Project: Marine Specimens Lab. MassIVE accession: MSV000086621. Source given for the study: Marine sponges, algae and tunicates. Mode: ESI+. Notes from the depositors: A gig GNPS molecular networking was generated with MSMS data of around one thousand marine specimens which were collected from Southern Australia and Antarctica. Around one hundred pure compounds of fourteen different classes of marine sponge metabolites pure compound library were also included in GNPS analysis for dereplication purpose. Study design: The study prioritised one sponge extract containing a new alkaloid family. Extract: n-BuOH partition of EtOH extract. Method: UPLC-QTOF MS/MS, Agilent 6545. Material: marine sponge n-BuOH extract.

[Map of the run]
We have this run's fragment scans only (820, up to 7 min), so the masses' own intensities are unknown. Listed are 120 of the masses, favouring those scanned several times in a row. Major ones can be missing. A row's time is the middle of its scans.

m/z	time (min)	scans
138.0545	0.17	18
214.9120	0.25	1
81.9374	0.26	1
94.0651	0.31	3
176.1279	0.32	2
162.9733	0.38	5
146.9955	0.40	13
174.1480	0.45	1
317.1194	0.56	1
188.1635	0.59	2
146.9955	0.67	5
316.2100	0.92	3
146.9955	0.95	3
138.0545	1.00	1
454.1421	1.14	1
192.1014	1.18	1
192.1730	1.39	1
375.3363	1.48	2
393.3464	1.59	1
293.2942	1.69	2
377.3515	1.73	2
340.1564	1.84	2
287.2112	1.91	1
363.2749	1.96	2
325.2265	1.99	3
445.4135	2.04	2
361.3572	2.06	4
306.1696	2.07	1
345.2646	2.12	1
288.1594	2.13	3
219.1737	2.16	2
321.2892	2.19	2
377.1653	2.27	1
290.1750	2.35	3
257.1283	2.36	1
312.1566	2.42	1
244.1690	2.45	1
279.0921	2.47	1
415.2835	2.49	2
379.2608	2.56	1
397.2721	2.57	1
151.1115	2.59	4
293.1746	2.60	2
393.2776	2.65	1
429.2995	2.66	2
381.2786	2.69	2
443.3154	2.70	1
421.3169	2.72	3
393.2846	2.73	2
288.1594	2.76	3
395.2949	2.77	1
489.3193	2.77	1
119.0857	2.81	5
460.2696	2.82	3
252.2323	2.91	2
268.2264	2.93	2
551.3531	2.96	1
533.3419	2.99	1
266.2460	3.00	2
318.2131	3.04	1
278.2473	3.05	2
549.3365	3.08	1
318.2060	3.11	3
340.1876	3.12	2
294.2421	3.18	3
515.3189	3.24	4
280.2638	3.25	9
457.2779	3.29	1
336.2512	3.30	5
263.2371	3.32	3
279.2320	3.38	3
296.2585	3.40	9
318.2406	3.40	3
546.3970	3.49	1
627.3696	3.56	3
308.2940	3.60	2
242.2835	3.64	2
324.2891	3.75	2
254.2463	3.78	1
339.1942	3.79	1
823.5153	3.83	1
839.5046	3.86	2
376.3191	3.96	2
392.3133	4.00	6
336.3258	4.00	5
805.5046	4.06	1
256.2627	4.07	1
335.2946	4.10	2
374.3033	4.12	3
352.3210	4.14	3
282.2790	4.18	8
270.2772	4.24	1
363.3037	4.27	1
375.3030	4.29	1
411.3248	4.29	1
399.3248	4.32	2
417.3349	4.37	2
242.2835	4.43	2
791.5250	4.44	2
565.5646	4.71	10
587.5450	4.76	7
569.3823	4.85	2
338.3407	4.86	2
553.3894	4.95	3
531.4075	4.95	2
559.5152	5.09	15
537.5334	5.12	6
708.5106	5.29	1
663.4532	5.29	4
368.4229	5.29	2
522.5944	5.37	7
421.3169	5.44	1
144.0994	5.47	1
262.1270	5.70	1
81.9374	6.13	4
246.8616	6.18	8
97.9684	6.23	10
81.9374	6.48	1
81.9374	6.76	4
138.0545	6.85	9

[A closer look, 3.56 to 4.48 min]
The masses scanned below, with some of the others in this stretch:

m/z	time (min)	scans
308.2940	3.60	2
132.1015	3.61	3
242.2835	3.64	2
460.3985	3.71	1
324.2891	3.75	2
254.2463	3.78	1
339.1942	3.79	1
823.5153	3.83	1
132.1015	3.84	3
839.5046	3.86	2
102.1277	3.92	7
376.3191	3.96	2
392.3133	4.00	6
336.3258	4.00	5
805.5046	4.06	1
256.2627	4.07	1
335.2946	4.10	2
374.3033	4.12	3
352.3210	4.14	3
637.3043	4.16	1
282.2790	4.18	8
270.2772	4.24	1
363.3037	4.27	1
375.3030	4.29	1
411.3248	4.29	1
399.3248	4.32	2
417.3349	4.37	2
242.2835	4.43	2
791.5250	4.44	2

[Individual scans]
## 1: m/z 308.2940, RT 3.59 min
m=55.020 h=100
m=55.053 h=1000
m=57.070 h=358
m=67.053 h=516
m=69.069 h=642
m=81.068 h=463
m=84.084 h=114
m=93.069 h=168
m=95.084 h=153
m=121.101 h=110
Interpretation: Ion formula C20H38NO+; adduct and structure open. Confidence 0.98.
Peak assignments:
  m/z 55.053 C4H7+
  m/z 57.070 C4H9+
  m/z 67.053 C5H7+
  m/z 69.069 C5H9+
  m/z 93.069 C7H9+
  m/z 121.101 C9H13+ (loss of C11H25NO)

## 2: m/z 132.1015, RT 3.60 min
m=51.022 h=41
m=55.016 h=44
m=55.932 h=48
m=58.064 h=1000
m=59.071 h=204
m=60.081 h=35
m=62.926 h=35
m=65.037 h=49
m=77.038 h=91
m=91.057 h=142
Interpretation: Likely formula C6H13NO2 ([M+H]+, ion C6H14NO2+). Confidence 0.72.
Peak assignments:
  m/z 51.022 C4H3+
  m/z 58.064 C3H8N+ (loss of C3H6O2)
  m/z 65.037 C5H5+
Candidates, with the chance of each:
  Alanine betaine, CC(C(=O)[O-])[N+](C)(C)C as [M+H]+: 32%
  (2-methoxy-2-oxoethyl)-trimethylazanium, COC(=O)C[N+](C)(C)C as [M]+: 7%
  Beta-alanine betaine, C[N+](C)(C)CCC(=O)[O-] as [M+H]+: 4%
  (3-hydroxy-2-oxopropyl)-trimethylazanium, C[N+](C)(C)CC(=O)CO as [M]+: 4%
  something else: 53%

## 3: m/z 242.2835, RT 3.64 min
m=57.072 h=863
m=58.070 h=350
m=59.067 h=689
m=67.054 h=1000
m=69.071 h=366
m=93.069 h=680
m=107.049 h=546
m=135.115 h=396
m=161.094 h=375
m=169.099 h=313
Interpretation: Best ion formula, uncertain: C16H36N+. Much of the strong signal is not assigned to this ion.

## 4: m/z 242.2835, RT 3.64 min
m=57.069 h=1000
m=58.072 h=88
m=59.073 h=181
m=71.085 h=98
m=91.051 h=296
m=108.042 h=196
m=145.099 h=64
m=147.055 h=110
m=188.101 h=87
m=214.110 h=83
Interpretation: Ion formula C16H36N+; adduct and structure open. Confidence 0.98. Likely class: Organonitrogen compounds.
Peak assignments:
  m/z 57.069 C4H9+ (loss of C12H27N)
  m/z 71.085 C5H11+ (loss of C11H25N)

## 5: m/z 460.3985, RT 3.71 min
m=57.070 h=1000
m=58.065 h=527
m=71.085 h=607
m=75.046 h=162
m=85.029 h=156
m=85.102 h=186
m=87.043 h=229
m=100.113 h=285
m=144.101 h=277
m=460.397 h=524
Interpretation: Tentatively the lipid LDGTS O-16:0 (C26H54NO5, [M]+). Confidence 0.57.
Peak assignments:
  m/z 57.070 C4H9+
  m/z 58.065 C3H8N+
  m/z 71.085 C5H11+
  m/z 85.029 C4H5O2+
  m/z 85.102 C6H13+
  m/z 87.043 C4H7O2+
  m/z 100.113 C6H14N+
  m/z 144.101 C7H14NO2+
  m/z 460.397 C26H54NO5+ (precursor)

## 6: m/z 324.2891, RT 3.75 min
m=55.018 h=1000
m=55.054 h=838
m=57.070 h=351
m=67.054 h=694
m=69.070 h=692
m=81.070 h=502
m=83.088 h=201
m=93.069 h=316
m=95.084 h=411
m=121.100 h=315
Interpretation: Ion formula C20H38NO2+; adduct and structure open. Confidence 0.98.
Peak assignments:
  m/z 55.018 C3H3O+
  m/z 55.054 C4H7+
  m/z 57.070 C4H9+
  m/z 67.054 C5H7+
  m/z 69.070 C5H9+
  m/z 81.070 C6H9+
  m/z 93.069 C7H9+
  m/z 95.084 C7H11+
  m/z 121.100 C9H13+

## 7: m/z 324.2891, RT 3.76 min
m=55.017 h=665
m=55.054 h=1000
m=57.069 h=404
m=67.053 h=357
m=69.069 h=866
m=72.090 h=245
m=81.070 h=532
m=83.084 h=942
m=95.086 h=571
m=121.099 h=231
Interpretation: Ion formula C20H38NO2+; adduct and structure open. Confidence 0.94.
Peak assignments:
  m/z 55.017 C3H3O+
  m/z 55.054 C4H7+
  m/z 57.069 C4H9+
  m/z 67.053 C5H7+
  m/z 69.069 C5H9+
  m/z 81.070 C6H9+
  m/z 95.086 C7H11+

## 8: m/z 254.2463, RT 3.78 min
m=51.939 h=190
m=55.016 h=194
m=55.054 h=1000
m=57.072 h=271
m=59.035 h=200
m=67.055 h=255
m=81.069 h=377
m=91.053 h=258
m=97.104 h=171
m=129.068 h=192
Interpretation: Likely formula C16H31NO ([M+H]+, ion C16H32NO+). Confidence 0.79.
Peak assignments:
  m/z 55.054 C4H7+ (loss of C12H25NO)
  m/z 67.055 C5H7+ (loss of C11H25NO)
  m/z 81.069 C6H9+ (loss of C10H23NO)
  m/z 91.053 C7H7+

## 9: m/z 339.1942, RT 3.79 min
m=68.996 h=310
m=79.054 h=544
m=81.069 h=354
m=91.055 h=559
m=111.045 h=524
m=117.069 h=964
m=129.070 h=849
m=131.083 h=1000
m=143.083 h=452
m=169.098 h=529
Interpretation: Ion formula C22H27O3+; adduct and structure open. Confidence 0.97.
Peak assignments:
  m/z 68.996 C3HO2+
  m/z 79.054 C6H7+
  m/z 81.069 C6H9+
  m/z 91.055 C7H7+
  m/z 111.045 C6H7O2+
  m/z 117.069 C9H9+
  m/z 129.070 C10H9+
Candidates, with the chance of each:
  Cicaprost, CCC#CCC(C)C(O)C#CC1C(O)CC2CC(=CCOCC(=O)O)CC21 as [M+H-2H2O]+: 7%
  C#CC1(OC(C)=O)CCC2C3C=CC4=CC(=O)CCC4C3CCC21C as [M+H]+: 3%
  something else: 90%

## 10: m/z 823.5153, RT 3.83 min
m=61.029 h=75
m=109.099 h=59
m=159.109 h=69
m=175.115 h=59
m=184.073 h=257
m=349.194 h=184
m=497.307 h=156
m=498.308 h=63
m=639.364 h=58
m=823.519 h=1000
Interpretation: Fragments with one fitting formula: 61.029 C2H5O2+.

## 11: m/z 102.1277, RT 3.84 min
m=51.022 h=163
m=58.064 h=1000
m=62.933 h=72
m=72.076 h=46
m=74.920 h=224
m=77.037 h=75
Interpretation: Likely formula C6H15N ([M+H]+, ion C6H16N+). Confidence 0.91. Likely class: Organonitrogen compounds.
Peak assignments:
  m/z 58.064 C3H8N+ (loss of C3H8)
Candidates, with the chance of each:
  Triethylamine, CCN(CC)CC as [M+H]+: 40%
  trimethyl(propyl)azanium, CCC[N+](C)(C)C as [M]+: 22%
  N,N-dimethylbutylamine, CCCCN(C)C as [M+H]+: 5%
  diethyl(dimethyl)azanium, CC[N+](C)(C)CC as [M]+: 4%
  something else: 29%

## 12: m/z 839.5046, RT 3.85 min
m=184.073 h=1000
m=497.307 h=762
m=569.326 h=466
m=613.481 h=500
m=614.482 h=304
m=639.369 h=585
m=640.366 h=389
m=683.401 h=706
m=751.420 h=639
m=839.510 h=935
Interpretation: Not annotated.

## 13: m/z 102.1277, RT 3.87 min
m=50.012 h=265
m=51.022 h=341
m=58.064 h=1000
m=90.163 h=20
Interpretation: [M+H]+ of C6H15N, probably Triethylamine, CCN(CC)CC. Confidence 0.76. Likely class: Organonitrogen compounds.
Peak assignments:
  m/z 58.064 C3H8N+ (loss of C3H8)
Candidates for C6H15N [M+H]+, with the chance of each:
  Triethylamine, CCN(CC)CC: 76%
  something else: 24%

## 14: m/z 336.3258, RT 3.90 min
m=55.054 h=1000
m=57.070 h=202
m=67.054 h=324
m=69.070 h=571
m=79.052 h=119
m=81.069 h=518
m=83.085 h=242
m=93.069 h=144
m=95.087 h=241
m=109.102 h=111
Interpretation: Ion formula C22H42NO+; adduct and structure open. Confidence 0.99.
Peak assignments:
  m/z 55.054 C4H7+
  m/z 57.070 C4H9+
  m/z 67.054 C5H7+
  m/z 69.070 C5H9+
  m/z 81.069 C6H9+
  m/z 83.085 C6H11+
  m/z 93.069 C7H9+
  m/z 95.087 C7H11+
  m/z 109.102 C8H13+

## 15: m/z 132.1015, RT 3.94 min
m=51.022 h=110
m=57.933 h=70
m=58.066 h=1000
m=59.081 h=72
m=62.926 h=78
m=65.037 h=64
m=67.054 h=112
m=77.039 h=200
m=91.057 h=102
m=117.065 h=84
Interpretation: Likely formula C6H13NO2 ([M+H]+, ion C6H14NO2+). A better scan would help confirm this. Confidence 0.82.
Peak assignments:
  m/z 51.022 C4H3+
  m/z 58.066 C3H8N+ (loss of C3H6O2)
  m/z 67.054 C5H7+

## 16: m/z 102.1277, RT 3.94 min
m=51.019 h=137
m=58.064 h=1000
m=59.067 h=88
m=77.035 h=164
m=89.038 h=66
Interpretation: Likely formula C6H15N ([M+H]+, ion C6H16N+). Confidence 0.97. Likely class: Organonitrogen compounds.
Peak assignments:
  m/z 58.064 C3H8N+ (loss of C3H8)
Candidates for C6H15N [M+H]+, with the chance of each:
  Triethylamine, CCN(CC)CC: 38%
  Dipropylamine, CCCNCCC: 10%
  1,3-Dimethylbutylamine, CC(C)CC(C)N: 9%
  something else: 43%

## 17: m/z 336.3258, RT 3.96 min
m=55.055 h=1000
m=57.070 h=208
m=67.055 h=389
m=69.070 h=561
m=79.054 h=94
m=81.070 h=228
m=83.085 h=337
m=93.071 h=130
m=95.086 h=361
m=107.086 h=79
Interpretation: Ion formula C22H42NO+; adduct and structure open. Confidence 0.99.
Peak assignments:
  m/z 55.055 C4H7+
  m/z 57.070 C4H9+
  m/z 67.055 C5H7+
  m/z 69.070 C5H9+
  m/z 79.054 C6H7+
  m/z 81.070 C6H9+
  m/z 83.085 C6H11+
  m/z 95.086 C7H11+
  m/z 107.086 C8H11+

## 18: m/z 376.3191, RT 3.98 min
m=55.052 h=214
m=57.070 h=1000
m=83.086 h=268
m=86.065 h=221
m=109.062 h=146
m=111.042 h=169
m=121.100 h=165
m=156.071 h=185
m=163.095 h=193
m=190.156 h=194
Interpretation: Candidate ion formulas, none certain: C24H42NO2+ 0.22. Fragments with one fitting formula: 83.086 C6H11+, 57.070 C4H9+.

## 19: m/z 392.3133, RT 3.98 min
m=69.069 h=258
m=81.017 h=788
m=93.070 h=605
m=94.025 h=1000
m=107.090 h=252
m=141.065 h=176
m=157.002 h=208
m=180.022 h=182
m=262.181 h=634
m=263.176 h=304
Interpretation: Fragments with one fitting formula: 93.070 C7H9+, 69.069 C5H9+.

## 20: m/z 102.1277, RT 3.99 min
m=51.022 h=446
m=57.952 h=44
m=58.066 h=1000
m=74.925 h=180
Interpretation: Likely formula C6H15N ([M+H]+, ion C6H16N+). Confidence 0.95. Likely class: Organonitrogen compounds.
Peak assignments:
  m/z 58.066 C3H8N+ (loss of C3H8)
Candidates for C6H15N [M+H]+, with the chance of each:
  Triethylamine, CCN(CC)CC: 38%
  1,3-Dimethylbutylamine, CC(C)CC(C)N: 9%
  Dipropylamine, CCCNCCC: 9%
  N,N-dimethylbutylamine, CCCCN(C)C: 8%
  something else: 36%

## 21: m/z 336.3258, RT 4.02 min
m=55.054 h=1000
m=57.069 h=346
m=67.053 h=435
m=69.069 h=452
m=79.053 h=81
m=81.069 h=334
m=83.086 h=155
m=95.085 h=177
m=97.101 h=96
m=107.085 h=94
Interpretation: Ion formula C22H42NO+; adduct and structure open. Confidence 0.94.
Peak assignments:
  m/z 55.054 C4H7+
  m/z 57.069 C4H9+
  m/z 67.053 C5H7+
  m/z 69.069 C5H9+
  m/z 79.053 C6H7+
  m/z 81.069 C6H9+
  m/z 83.086 C6H11+
  m/z 95.085 C7H11+
  m/z 97.101 C7H13+
  m/z 107.085 C8H11+

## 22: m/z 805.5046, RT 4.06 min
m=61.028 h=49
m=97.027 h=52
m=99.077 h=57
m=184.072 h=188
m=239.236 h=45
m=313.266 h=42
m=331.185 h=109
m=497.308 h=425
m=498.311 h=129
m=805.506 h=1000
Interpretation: Fragments with one fitting formula: 61.028 C2H5O2+.

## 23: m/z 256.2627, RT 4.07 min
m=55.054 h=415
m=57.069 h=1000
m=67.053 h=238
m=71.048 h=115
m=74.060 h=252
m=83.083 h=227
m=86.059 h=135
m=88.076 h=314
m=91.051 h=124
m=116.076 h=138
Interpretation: Likely formula C16H33NO ([M+H]+, ion C16H34NO+). Confidence 0.97.
Peak assignments:
  m/z 55.054 C4H7+
  m/z 57.069 C4H9+ (loss of C12H25NO)
  m/z 67.053 C5H7+
  m/z 71.048 C4H7O+ (loss of C12H27N)
  m/z 74.060 C3H8NO+ (loss of C13H26)
  m/z 86.059 C4H8NO+ (loss of C12H26)
  m/z 88.076 C4H10NO+ (loss of C12H24)
Candidates for C16H33NO [M+H]+, with the chance of each:
  Palmitamide, CCCCCCCCCCCCCCCC(N)=O: 8%
  something else: 92%

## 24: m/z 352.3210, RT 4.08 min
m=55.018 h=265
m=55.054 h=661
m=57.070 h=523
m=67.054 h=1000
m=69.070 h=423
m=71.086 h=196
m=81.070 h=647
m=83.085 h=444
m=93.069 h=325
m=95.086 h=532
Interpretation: Ion formula C22H42NO2+; adduct and structure open. Confidence 0.99.
Peak assignments:
  m/z 55.018 C3H3O+
  m/z 55.054 C4H7+
  m/z 57.070 C4H9+
  m/z 67.054 C5H7+
  m/z 69.070 C5H9+
  m/z 71.086 C5H11+
  m/z 81.070 C6H9+
  m/z 83.085 C6H11+
  m/z 93.069 C7H9+
  m/z 95.086 C7H11+

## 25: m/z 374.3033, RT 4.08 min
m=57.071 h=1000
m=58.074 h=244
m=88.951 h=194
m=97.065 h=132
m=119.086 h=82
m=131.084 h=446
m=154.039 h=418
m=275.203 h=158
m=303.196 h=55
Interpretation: Ion formula C22H41NNaO2+; adduct and structure open. This ion alone may not settle the call. Confidence 0.97.
Peak assignments:
  m/z 57.071 C4H9+
  m/z 97.065 C6H9O+
  m/z 119.086 C9H11+

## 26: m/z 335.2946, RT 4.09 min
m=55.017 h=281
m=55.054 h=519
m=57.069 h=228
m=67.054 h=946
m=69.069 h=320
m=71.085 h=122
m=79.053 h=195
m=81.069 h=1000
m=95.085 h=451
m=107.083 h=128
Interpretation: Ion formula C22H39O2+; adduct and structure open. Confidence 0.99.
Peak assignments:
  m/z 55.017 C3H3O+
  m/z 55.054 C4H7+
  m/z 57.069 C4H9+
  m/z 67.054 C5H7+
  m/z 69.069 C5H9+
  m/z 71.085 C5H11+
  m/z 79.053 C6H7+
  m/z 81.069 C6H9+
  m/z 95.085 C7H11+

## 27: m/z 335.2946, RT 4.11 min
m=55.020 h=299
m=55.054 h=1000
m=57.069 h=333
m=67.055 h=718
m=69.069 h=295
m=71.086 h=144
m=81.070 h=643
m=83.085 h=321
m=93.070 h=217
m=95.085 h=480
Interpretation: Ion formula C22H39O2+; adduct and structure open. Confidence 0.99.
Peak assignments:
  m/z 55.054 C4H7+
  m/z 57.069 C4H9+
  m/z 67.055 C5H7+
  m/z 69.069 C5H9+
  m/z 71.086 C5H11+
  m/z 81.070 C6H9+
  m/z 83.085 C6H11+
  m/z 93.070 C7H9+
  m/z 95.085 C7H11+

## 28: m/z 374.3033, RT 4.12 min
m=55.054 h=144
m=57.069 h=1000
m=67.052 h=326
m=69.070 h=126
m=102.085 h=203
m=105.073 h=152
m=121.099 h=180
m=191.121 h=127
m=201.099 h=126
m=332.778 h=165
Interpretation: Ion formula C22H41NNaO2+; adduct and structure open. This ion alone may not settle the call. Confidence 0.97.
Peak assignments:
  m/z 55.054 C4H7+
  m/z 57.069 C4H9+
  m/z 69.070 C5H9+

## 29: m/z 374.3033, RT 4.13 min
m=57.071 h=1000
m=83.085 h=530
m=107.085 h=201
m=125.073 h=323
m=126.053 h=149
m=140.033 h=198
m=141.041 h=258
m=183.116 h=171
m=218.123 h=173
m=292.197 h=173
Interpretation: Ion formula C22H41NNaO2+; adduct and structure open. This ion alone may not settle the call. Much of the strong signal is not assigned to this ion.

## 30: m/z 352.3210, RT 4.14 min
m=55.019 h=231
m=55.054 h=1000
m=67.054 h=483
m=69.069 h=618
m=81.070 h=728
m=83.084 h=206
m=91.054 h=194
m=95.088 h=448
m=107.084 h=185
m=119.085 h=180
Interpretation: Ion formula C22H42NO2+; adduct and structure open. Confidence 0.99.
Peak assignments:
  m/z 55.019 C3H3O+
  m/z 55.054 C4H7+
  m/z 67.054 C5H7+
  m/z 69.069 C5H9+
  m/z 81.070 C6H9+
  m/z 83.084 C6H11+
  m/z 91.054 C7H7+
  m/z 107.084 C8H11+
  m/z 119.085 C9H11+

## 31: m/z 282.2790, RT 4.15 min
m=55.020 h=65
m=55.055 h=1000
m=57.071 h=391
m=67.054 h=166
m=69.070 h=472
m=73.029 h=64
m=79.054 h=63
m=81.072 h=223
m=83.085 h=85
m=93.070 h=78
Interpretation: Ion formula C18H36NO+; adduct and structure open. Confidence 1.00. Likely class: Fatty Acyls.
Peak assignments:
  m/z 55.055 C4H7+
  m/z 67.054 C5H7+
  m/z 69.070 C5H9+
  m/z 79.054 C6H7+
  m/z 83.085 C6H11+ (loss of C12H25NO)
  m/z 93.070 C7H9+

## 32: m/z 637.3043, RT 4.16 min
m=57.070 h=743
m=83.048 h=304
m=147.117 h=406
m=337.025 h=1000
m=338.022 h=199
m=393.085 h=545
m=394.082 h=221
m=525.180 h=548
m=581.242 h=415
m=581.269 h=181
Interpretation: Likely formula C33H50O8P2 ([M+H]+, ion C33H51O8P2+). Confidence 0.72.
Peak assignments:
  m/z 57.070 C4H9+
  m/z 83.048 C5H7O+
  m/z 147.117 C11H15+
  m/z 393.085 C15H23O8P2+
  m/z 525.180 C25H35O8P2+ (loss of C8H16)
  m/z 581.242 C29H43O8P2+ (loss of C4H8)
Candidates for C33H50O8P2 [M+H]+, with the chance of each:
  CC(C)(C)c1ccc(OP2(=O)OCC3(CO2)COP(=O)(Oc2ccc(C(C)(C)C)cc2C(C)(C)C)OC3)c(C(C)(C)C)c1: 48%
  something else: 52%

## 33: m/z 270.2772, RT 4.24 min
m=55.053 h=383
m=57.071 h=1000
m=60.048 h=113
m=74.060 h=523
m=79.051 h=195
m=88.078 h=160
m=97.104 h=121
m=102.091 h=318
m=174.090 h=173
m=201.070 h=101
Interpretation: Likely formula C17H35NO ([M+H]+, ion C17H36NO+). Much of the strong signal is not assigned to this ion.

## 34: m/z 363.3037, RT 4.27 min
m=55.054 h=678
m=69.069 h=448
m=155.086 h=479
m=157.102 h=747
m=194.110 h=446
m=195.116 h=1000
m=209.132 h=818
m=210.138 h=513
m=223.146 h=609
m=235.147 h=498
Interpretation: Candidate ion formulas, none certain: C27H39+ 0.70. Under C27H39+: peaks explained: 235.147 C18H19+, 209.132 C16H17+, 195.116 C15H15+, 157.102 C12H13+, 155.086 C12H11+, 69.069 C5H9+, 55.054 C4H7+.

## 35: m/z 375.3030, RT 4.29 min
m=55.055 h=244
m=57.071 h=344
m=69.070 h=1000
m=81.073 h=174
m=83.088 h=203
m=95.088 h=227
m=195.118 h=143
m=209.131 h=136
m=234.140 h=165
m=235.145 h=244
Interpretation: Ion formula C28H39+; adduct and structure open. A better scan would help confirm this. Confidence 0.98.
Peak assignments:
  m/z 55.055 C4H7+
  m/z 57.071 C4H9+
  m/z 69.070 C5H9+
  m/z 195.118 C15H15+ (loss of C13H24)
  m/z 209.131 C16H17+ (loss of C12H22)

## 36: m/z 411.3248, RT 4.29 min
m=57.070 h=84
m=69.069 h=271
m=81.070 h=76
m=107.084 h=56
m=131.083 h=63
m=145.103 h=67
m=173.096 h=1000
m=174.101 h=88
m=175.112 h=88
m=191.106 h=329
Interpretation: Likely formula C28H42O2 ([M+H]+, ion C28H43O2+). Confidence 0.88. Likely class: Steroids and steroid derivatives.
Peak assignments:
  m/z 57.070 C4H9+
  m/z 69.069 C5H9+
  m/z 81.070 C6H9+
  m/z 107.084 C8H11+
  m/z 173.096 C12H13O+
  m/z 175.112 C12H15O+
  m/z 191.106 C12H15O2+
Candidates, with the chance of each:
  CC(C)C(C)C=CC(C)C1CCC2C3=C(CCC21C)C1(C)CCC(O)CC1=CC3=O as [M+H]+: 38%
  Ergosterol peroxide, CC(C)C(C)C=CC(C)C1CCC2C1(C)CCC1C23C=CC2(CC(O)CCC12C)OO3 as [M+H-H2O]+: 5%
  something else: 57%

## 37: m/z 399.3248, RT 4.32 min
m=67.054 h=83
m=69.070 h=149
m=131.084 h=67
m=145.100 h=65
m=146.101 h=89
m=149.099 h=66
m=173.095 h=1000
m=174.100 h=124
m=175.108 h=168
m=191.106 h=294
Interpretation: Likely formula C27H42O2 ([M+H]+, ion C27H43O2+). Confidence 0.75.
Peak assignments:
  m/z 67.054 C5H7+
  m/z 69.070 C5H9+
  m/z 145.100 C11H13+
  m/z 173.095 C12H13O+
  m/z 191.106 C12H15O2+
Candidates for C27H42O2 [M+H]+, with the chance of each:
  CC(C)CCCC(C)C1CCC2C3C=CC4=CC(=O)CC(O)C4(C)C3CCC12C: 9%
  CC(C)CCCC(C)C1CCC2C3=C(CCC21C)C1(C)CCC(=O)C2OC21CC3: 7%
  something else: 84%

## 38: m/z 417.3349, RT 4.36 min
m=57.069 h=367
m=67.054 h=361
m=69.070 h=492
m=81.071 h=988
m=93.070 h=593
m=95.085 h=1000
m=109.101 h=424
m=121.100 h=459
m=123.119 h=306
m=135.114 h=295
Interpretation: Level 3: related to the [M+H]+ ion of Ergosterol peroxide, CC(C)C(C)C=CC(C)C1CCC2C1(C)CCC1C23C=CC2(CC(O)CCC12C)OO3, with -C (-12.0000 Da). That gives C27H44O3 ([M+H]+). The link is tentative.
Peak assignments:
  m/z 57.069 C4H9+
  m/z 67.054 C5H7+
  m/z 69.070 C5H9+
  m/z 81.071 C6H9+
  m/z 93.070 C7H9+
  m/z 95.085 C7H11+
  m/z 109.101 C8H13+
  m/z 121.100 C9H13+

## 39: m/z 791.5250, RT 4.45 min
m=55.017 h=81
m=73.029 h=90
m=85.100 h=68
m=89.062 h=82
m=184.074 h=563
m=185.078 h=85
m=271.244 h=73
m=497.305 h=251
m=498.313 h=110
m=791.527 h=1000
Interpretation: Fragments with one fitting formula: 85.100 C6H13+, 73.029 C3H5O2+, 55.017 C3H3O+.

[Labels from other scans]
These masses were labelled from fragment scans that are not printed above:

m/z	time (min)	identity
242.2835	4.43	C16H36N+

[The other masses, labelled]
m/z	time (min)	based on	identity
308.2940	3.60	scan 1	C20H38NO+
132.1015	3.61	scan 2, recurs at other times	probably C6H13NO2 [M+H]+ (perhaps background, or a peak's tail)
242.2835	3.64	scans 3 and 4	tentatively C16H36N+ (the spectrum may be mixed)
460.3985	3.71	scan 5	tentatively LDGTS O-16:0, C26H54NO5 [M]+
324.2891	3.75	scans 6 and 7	C20H38NO2+
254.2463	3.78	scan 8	probably C16H31NO [M+H]+
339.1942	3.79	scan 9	C22H27O3+
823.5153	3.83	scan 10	unassigned
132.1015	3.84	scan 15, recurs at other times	probably C6H13NO2 [M+H]+ (perhaps background, or a peak's tail)
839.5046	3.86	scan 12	unassigned
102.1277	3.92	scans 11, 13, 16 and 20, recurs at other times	likely Triethylamine, C6H15N [M+H]+, usually a lab contaminant (perhaps background, or a peak's tail)
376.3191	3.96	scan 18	unassigned
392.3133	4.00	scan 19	unassigned
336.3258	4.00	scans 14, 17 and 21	C22H42NO+
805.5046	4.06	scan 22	unassigned
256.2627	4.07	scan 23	probably C16H33NO [M+H]+
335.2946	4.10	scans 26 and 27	C22H39O2+
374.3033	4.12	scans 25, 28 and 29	probably C22H41NNaO2+
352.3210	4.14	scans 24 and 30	C22H42NO2+
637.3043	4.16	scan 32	probably C33H50O8P2 [M+H]+
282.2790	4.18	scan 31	C18H36NO+
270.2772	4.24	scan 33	probably C17H35NO [M+H]+ (the spectrum may be mixed)
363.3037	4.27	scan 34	unassigned
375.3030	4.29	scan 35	probably C28H39+
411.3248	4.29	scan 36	probably C28H42O2 [M+H]+
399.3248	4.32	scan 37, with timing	probably [M+H-H2O]+ of the molecule that gives 417.3349 (C27H44O3)
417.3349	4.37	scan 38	probably C27H44O3 [M+H]+
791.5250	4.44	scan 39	unassigned

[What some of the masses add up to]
- At 4.37 min, 2 masses probably come from one molecule, C27H44O3: 417.3349 [M+H]+ and 399.3248 [M+H-H2O]+.